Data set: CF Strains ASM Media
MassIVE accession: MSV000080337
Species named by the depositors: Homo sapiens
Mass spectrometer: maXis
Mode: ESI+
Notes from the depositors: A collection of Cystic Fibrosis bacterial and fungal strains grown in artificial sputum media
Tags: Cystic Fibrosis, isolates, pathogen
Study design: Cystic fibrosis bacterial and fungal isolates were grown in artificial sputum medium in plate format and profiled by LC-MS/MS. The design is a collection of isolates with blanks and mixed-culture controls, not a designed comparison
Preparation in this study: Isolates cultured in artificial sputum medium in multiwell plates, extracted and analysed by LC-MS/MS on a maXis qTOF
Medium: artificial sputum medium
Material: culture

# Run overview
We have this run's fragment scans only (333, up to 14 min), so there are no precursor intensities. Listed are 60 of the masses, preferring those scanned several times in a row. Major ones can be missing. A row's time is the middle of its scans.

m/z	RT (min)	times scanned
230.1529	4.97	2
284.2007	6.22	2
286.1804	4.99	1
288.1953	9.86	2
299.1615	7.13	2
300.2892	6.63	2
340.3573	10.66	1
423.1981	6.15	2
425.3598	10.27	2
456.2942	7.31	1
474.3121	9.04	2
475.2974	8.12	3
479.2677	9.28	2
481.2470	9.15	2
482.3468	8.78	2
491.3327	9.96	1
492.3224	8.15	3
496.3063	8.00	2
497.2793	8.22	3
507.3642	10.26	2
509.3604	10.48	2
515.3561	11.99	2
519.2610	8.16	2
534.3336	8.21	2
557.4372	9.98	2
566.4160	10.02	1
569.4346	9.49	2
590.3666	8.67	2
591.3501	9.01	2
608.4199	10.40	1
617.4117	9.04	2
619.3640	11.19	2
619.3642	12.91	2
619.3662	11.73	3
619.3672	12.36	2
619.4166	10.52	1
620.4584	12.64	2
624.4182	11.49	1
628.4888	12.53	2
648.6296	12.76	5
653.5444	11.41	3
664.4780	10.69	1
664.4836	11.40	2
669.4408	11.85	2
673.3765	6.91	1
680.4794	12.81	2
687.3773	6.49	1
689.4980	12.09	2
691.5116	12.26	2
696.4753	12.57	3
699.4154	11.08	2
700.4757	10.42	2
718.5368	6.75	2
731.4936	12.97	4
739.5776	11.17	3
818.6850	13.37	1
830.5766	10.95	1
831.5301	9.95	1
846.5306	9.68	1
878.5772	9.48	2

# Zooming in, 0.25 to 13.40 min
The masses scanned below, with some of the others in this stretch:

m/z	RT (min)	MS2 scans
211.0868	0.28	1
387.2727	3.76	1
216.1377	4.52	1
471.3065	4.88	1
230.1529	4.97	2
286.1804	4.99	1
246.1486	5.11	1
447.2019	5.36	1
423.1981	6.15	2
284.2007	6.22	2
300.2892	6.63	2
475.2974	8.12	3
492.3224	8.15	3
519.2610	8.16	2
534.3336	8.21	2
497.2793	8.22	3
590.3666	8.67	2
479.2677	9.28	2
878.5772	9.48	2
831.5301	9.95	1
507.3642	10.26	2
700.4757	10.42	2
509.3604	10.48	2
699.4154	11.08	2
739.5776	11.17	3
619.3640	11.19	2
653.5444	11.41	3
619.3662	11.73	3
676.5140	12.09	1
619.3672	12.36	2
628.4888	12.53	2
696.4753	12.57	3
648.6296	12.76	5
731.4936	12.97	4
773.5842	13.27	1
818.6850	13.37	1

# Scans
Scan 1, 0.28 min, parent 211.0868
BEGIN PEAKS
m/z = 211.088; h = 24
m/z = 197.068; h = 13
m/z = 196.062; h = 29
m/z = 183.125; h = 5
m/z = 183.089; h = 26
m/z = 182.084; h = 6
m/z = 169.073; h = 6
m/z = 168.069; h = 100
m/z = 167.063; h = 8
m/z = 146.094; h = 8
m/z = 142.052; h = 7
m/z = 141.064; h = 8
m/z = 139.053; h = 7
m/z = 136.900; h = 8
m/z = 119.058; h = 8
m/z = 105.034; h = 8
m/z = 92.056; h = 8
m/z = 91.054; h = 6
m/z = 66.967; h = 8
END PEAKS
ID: Ion formula probably C13H11N2O+. This spectrum alone may not be enough to confirm it. Estimated probability 0.69.
Peaks:
- 91.054 = C7H7+
- 105.034 = C7H5O+
- 139.053 = C11H7+ (loss of C2H4N2O)
- 211.088 = C13H11N2O+ (precursor)

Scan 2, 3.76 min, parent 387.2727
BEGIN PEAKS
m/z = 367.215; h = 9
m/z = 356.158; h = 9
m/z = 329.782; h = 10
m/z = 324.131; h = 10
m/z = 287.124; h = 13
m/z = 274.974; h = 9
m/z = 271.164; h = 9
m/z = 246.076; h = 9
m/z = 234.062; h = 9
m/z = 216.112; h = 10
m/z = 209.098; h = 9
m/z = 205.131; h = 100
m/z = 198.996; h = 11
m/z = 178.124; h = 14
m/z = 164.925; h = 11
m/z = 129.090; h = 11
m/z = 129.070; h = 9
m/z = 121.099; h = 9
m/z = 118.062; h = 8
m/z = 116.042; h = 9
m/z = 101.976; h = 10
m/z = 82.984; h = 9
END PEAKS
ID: The ion is C20H36N4NaO2+. This scan alone may not settle the call. Estimated probability 0.94.
Peaks:
- 129.070 = C10H9+
- 129.090 = C7H13O2+
- 205.131 = C10H18N2NaO+
- 216.112 = C10H15N3NaO+

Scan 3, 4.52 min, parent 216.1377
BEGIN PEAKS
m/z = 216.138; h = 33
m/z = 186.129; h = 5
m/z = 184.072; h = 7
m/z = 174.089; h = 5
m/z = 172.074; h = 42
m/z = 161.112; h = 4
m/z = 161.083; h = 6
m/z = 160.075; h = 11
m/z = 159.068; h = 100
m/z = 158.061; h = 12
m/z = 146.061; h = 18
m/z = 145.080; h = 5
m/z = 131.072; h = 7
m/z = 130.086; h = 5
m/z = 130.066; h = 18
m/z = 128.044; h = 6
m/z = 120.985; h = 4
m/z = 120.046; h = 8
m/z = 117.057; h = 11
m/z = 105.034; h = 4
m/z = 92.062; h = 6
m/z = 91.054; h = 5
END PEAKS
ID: C14H18NO+; most likely C14H17NO as [M+H]+. No structure assigned. Estimated probability 0.93.
Peaks:
- 91.054 = C7H7+
- 105.034 = C7H5O+
- 130.066 = C9H8N+ (loss of C5H10O)
- 146.061 = C9H8NO+ (loss of C5H10)
- 158.061 = C10H8NO+ (loss of C4H10)
- 160.075 = C10H10NO+ (loss of C4H8)
- 186.129 = C13H16N+ (loss of CH2O)
- 216.138 = C14H18NO+ (precursor)
Ranked candidates for C14H17NO [M+H]+:
- Pseudane V, CCCCCc1cc(=O)c2ccccc2[nH]1 7%
- 2-pentylquinolin-8-ol, CCCCCc1ccc2cccc(O)c2n1 3%
- none of these 90%

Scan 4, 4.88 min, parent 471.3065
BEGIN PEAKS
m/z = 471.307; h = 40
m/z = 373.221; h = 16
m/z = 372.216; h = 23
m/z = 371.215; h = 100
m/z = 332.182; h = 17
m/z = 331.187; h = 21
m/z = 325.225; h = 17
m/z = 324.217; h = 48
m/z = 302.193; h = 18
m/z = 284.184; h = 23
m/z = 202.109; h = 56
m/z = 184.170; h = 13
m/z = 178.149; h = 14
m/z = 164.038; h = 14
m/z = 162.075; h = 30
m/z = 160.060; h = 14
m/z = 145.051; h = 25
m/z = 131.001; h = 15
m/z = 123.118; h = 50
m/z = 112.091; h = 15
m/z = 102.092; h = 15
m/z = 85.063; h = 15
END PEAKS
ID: Low-mass fragments fit 123.118 C9H15+, 102.092 C5H12NO+. Tentative formulas, best first: C24H43N2O7+, score 0.17.

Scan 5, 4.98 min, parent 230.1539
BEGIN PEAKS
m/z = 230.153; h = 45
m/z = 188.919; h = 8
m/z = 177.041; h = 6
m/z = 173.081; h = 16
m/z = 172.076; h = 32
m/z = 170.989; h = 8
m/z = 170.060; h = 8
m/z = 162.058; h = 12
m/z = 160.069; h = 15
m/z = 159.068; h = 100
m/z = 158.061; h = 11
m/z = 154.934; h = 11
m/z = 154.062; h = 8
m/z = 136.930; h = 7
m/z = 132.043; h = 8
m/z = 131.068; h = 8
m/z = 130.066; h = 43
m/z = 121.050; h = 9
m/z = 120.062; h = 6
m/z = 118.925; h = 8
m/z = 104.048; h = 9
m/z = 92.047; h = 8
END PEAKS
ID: C15H20NO+; most likely C15H19NO as [M+H]+. No structure assigned. This scan alone may not settle the call. Estimated probability 0.93.
Peaks:
- 130.066 = C9H8N+
- 158.061 = C10H8NO+ (loss of C5H12)
- 172.076 = C11H10NO+ (loss of C4H10)
- 230.153 = C15H20NO+ (precursor)
Ranked candidates for C15H19NO [M+H]+:
- 2-hexyl-1H-quinolin-4-one, CCCCCCc1cc(=O)c2ccccc2[nH]1 (in silico) 14%
- 2-(2,3-dimethylbutyl)quinoline-4-one, CC(C)C(C)Cc1cc(=O)c2ccccc2[nH]1 5%
- none of these 81%

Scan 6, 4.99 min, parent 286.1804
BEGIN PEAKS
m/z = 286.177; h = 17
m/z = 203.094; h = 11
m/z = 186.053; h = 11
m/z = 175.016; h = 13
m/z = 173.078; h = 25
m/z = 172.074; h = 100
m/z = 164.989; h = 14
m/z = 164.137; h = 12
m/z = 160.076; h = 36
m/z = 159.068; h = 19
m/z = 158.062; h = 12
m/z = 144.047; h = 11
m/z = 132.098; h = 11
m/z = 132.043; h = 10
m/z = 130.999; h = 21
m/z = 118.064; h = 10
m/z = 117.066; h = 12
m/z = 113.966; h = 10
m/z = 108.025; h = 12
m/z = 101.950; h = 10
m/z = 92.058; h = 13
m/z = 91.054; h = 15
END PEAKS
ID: C18H24NO2+; most likely C18H23NO2 as [M+H]+. No structure assigned.

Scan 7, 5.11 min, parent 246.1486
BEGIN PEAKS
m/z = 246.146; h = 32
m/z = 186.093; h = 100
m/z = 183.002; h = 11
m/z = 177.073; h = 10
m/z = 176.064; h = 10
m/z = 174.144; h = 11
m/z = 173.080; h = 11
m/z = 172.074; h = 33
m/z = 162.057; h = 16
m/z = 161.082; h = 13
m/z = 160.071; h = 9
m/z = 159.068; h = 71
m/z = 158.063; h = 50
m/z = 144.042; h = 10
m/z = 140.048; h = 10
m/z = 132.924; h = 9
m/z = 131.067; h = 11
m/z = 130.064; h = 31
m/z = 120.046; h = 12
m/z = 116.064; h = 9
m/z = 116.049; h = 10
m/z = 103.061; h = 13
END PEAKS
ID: C15H20NO2+; most likely C15H19NO2 as [M+H]+. No structure assigned. This scan alone may not settle the call. Estimated probability 0.76.
Peaks:
- 116.049 = C8H6N+
- 130.064 = C9H8N+
- 186.093 = C12H12NO+ (loss of C3H8O)
- 246.146 = C15H20NO2+ (precursor)
Ranked candidates for C15H19NO2 [M+H]+:
- 2-(4-ethoxybutyl)-1H-quinolin-4-one, CCOCCCCc1cc(=O)c2ccccc2[nH]1 17%
- CC(CO)C(C)Cc1cc(=O)c2ccccc2[nH]1 (in silico) 4%
- none of these 79%

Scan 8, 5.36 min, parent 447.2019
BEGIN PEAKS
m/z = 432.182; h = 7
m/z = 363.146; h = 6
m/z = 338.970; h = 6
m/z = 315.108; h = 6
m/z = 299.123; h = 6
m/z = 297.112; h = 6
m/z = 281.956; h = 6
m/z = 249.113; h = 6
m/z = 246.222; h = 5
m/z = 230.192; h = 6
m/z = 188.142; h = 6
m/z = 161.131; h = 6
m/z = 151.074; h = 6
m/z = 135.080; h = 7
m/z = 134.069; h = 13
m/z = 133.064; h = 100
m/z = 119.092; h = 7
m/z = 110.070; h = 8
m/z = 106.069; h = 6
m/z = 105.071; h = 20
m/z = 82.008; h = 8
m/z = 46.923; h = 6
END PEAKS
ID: Ion formula probably C24H31O8+. Estimated probability 0.84.
Peaks:
- 105.071 = C8H9+
- 133.064 = C9H9O+
- 135.080 = C9H11O+
- 249.113 = C14H17O4+
- 297.112 = C18H17O4+
- 315.108 = C14H19O8+
- 363.146 = C19H23O7+ (loss of C5H8O)

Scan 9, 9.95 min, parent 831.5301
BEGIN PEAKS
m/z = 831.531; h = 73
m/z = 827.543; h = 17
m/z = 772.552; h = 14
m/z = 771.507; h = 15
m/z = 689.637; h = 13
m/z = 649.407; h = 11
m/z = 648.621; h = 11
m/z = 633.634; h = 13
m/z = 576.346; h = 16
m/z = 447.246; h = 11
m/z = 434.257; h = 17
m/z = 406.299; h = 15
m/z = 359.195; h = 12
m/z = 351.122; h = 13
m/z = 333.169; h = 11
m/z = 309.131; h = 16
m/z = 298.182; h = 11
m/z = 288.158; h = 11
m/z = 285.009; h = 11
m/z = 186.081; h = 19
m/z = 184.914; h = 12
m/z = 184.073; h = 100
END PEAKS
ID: Precursor loses C2H4O2 to 771.507.

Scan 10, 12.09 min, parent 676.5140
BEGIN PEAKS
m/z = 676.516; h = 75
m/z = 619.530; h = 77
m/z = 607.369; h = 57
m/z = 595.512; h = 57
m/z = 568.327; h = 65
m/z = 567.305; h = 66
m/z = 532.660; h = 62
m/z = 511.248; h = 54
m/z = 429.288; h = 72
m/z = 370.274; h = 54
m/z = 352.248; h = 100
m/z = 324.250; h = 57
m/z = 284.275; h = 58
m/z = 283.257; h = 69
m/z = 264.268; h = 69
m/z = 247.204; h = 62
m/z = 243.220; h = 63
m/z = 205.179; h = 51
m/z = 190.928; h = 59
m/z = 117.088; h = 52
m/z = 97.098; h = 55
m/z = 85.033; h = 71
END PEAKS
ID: Ion formula probably C40H70NO7+. Some main peaks are unassigned, so the spectrum may be mixed.

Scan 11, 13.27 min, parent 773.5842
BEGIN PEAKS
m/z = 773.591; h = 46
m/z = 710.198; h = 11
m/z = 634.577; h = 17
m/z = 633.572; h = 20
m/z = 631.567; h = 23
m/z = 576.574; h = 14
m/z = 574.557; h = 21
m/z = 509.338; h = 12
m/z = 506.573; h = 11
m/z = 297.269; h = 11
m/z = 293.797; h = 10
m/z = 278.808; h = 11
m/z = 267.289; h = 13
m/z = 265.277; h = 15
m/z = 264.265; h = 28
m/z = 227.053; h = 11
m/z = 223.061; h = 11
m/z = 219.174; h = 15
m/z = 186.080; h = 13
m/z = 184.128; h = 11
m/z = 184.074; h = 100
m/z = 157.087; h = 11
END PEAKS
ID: Tentatively the lipid PC 34:3 (C42H78NO8P, [M+NH4]+). This scan alone may not settle the call. Estimated probability 0.67.
Peaks:
- 157.087 = C8H13O3+
- 184.074 = C5H15NO4P+
- 219.174 = C15H23O+
- 223.061 = C11H11O5+
- 509.338 = C24H50N2O7P+
- 574.557 = C38H72NO2+
- 576.574 = C38H74NO2+
- 634.577 = C40H76NO4+

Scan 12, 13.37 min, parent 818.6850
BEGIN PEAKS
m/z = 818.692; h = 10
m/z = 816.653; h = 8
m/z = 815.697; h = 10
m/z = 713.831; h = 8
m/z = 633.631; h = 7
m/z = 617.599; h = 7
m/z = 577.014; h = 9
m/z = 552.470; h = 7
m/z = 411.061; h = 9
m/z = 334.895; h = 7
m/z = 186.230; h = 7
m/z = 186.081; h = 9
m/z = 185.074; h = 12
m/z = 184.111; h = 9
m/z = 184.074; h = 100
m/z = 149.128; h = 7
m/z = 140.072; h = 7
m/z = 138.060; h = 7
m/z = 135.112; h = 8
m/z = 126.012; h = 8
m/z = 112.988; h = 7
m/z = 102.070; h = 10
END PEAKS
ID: Tentatively the lipid PC O-38:2 (C46H90NO7P, [M+NH4]+). The selected precursor is its M+1 isotope peak. Estimated probability 0.64.

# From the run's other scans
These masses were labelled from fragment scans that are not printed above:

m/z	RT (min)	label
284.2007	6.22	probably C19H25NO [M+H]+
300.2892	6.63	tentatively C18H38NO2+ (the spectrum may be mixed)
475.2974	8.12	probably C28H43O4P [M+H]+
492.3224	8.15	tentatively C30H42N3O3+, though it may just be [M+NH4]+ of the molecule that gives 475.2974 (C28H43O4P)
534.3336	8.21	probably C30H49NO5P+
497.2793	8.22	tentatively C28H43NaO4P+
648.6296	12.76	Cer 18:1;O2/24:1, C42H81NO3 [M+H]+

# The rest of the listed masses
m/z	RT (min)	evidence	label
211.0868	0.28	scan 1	tentatively C13H11N2O+
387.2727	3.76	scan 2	probably C20H36N4NaO2+
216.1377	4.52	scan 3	probably C14H17NO [M+H]+
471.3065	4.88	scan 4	unknown
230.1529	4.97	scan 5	probably C15H19NO [M+H]+
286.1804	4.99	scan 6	probably C18H23NO2 [M+H]+
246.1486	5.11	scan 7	probably C15H19NO2 [M+H]+
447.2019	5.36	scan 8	tentatively C24H31O8+
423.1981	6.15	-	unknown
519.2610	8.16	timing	probably [M+2Na-H]+ of the molecule that gives 475.2974 (C28H43O4P)
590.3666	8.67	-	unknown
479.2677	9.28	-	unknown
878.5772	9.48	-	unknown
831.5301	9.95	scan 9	unknown
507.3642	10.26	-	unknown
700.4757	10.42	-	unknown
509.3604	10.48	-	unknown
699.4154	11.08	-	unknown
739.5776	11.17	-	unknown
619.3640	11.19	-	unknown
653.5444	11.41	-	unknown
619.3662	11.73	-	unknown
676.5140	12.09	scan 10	tentatively C40H70NO7+ (the spectrum may be mixed)
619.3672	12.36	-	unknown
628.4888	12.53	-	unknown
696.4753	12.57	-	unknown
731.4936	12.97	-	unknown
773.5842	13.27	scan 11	tentatively PC 34:3, C42H78NO8P [M+NH4]+
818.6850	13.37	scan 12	perhaps an isotope peak of C46H94N2O7P+

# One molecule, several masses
- At 8.12 min, 2 masses probably come from one molecule, C28H43O4P: 475.2974 [M+H]+ and 519.2610 [M+2Na-H]+.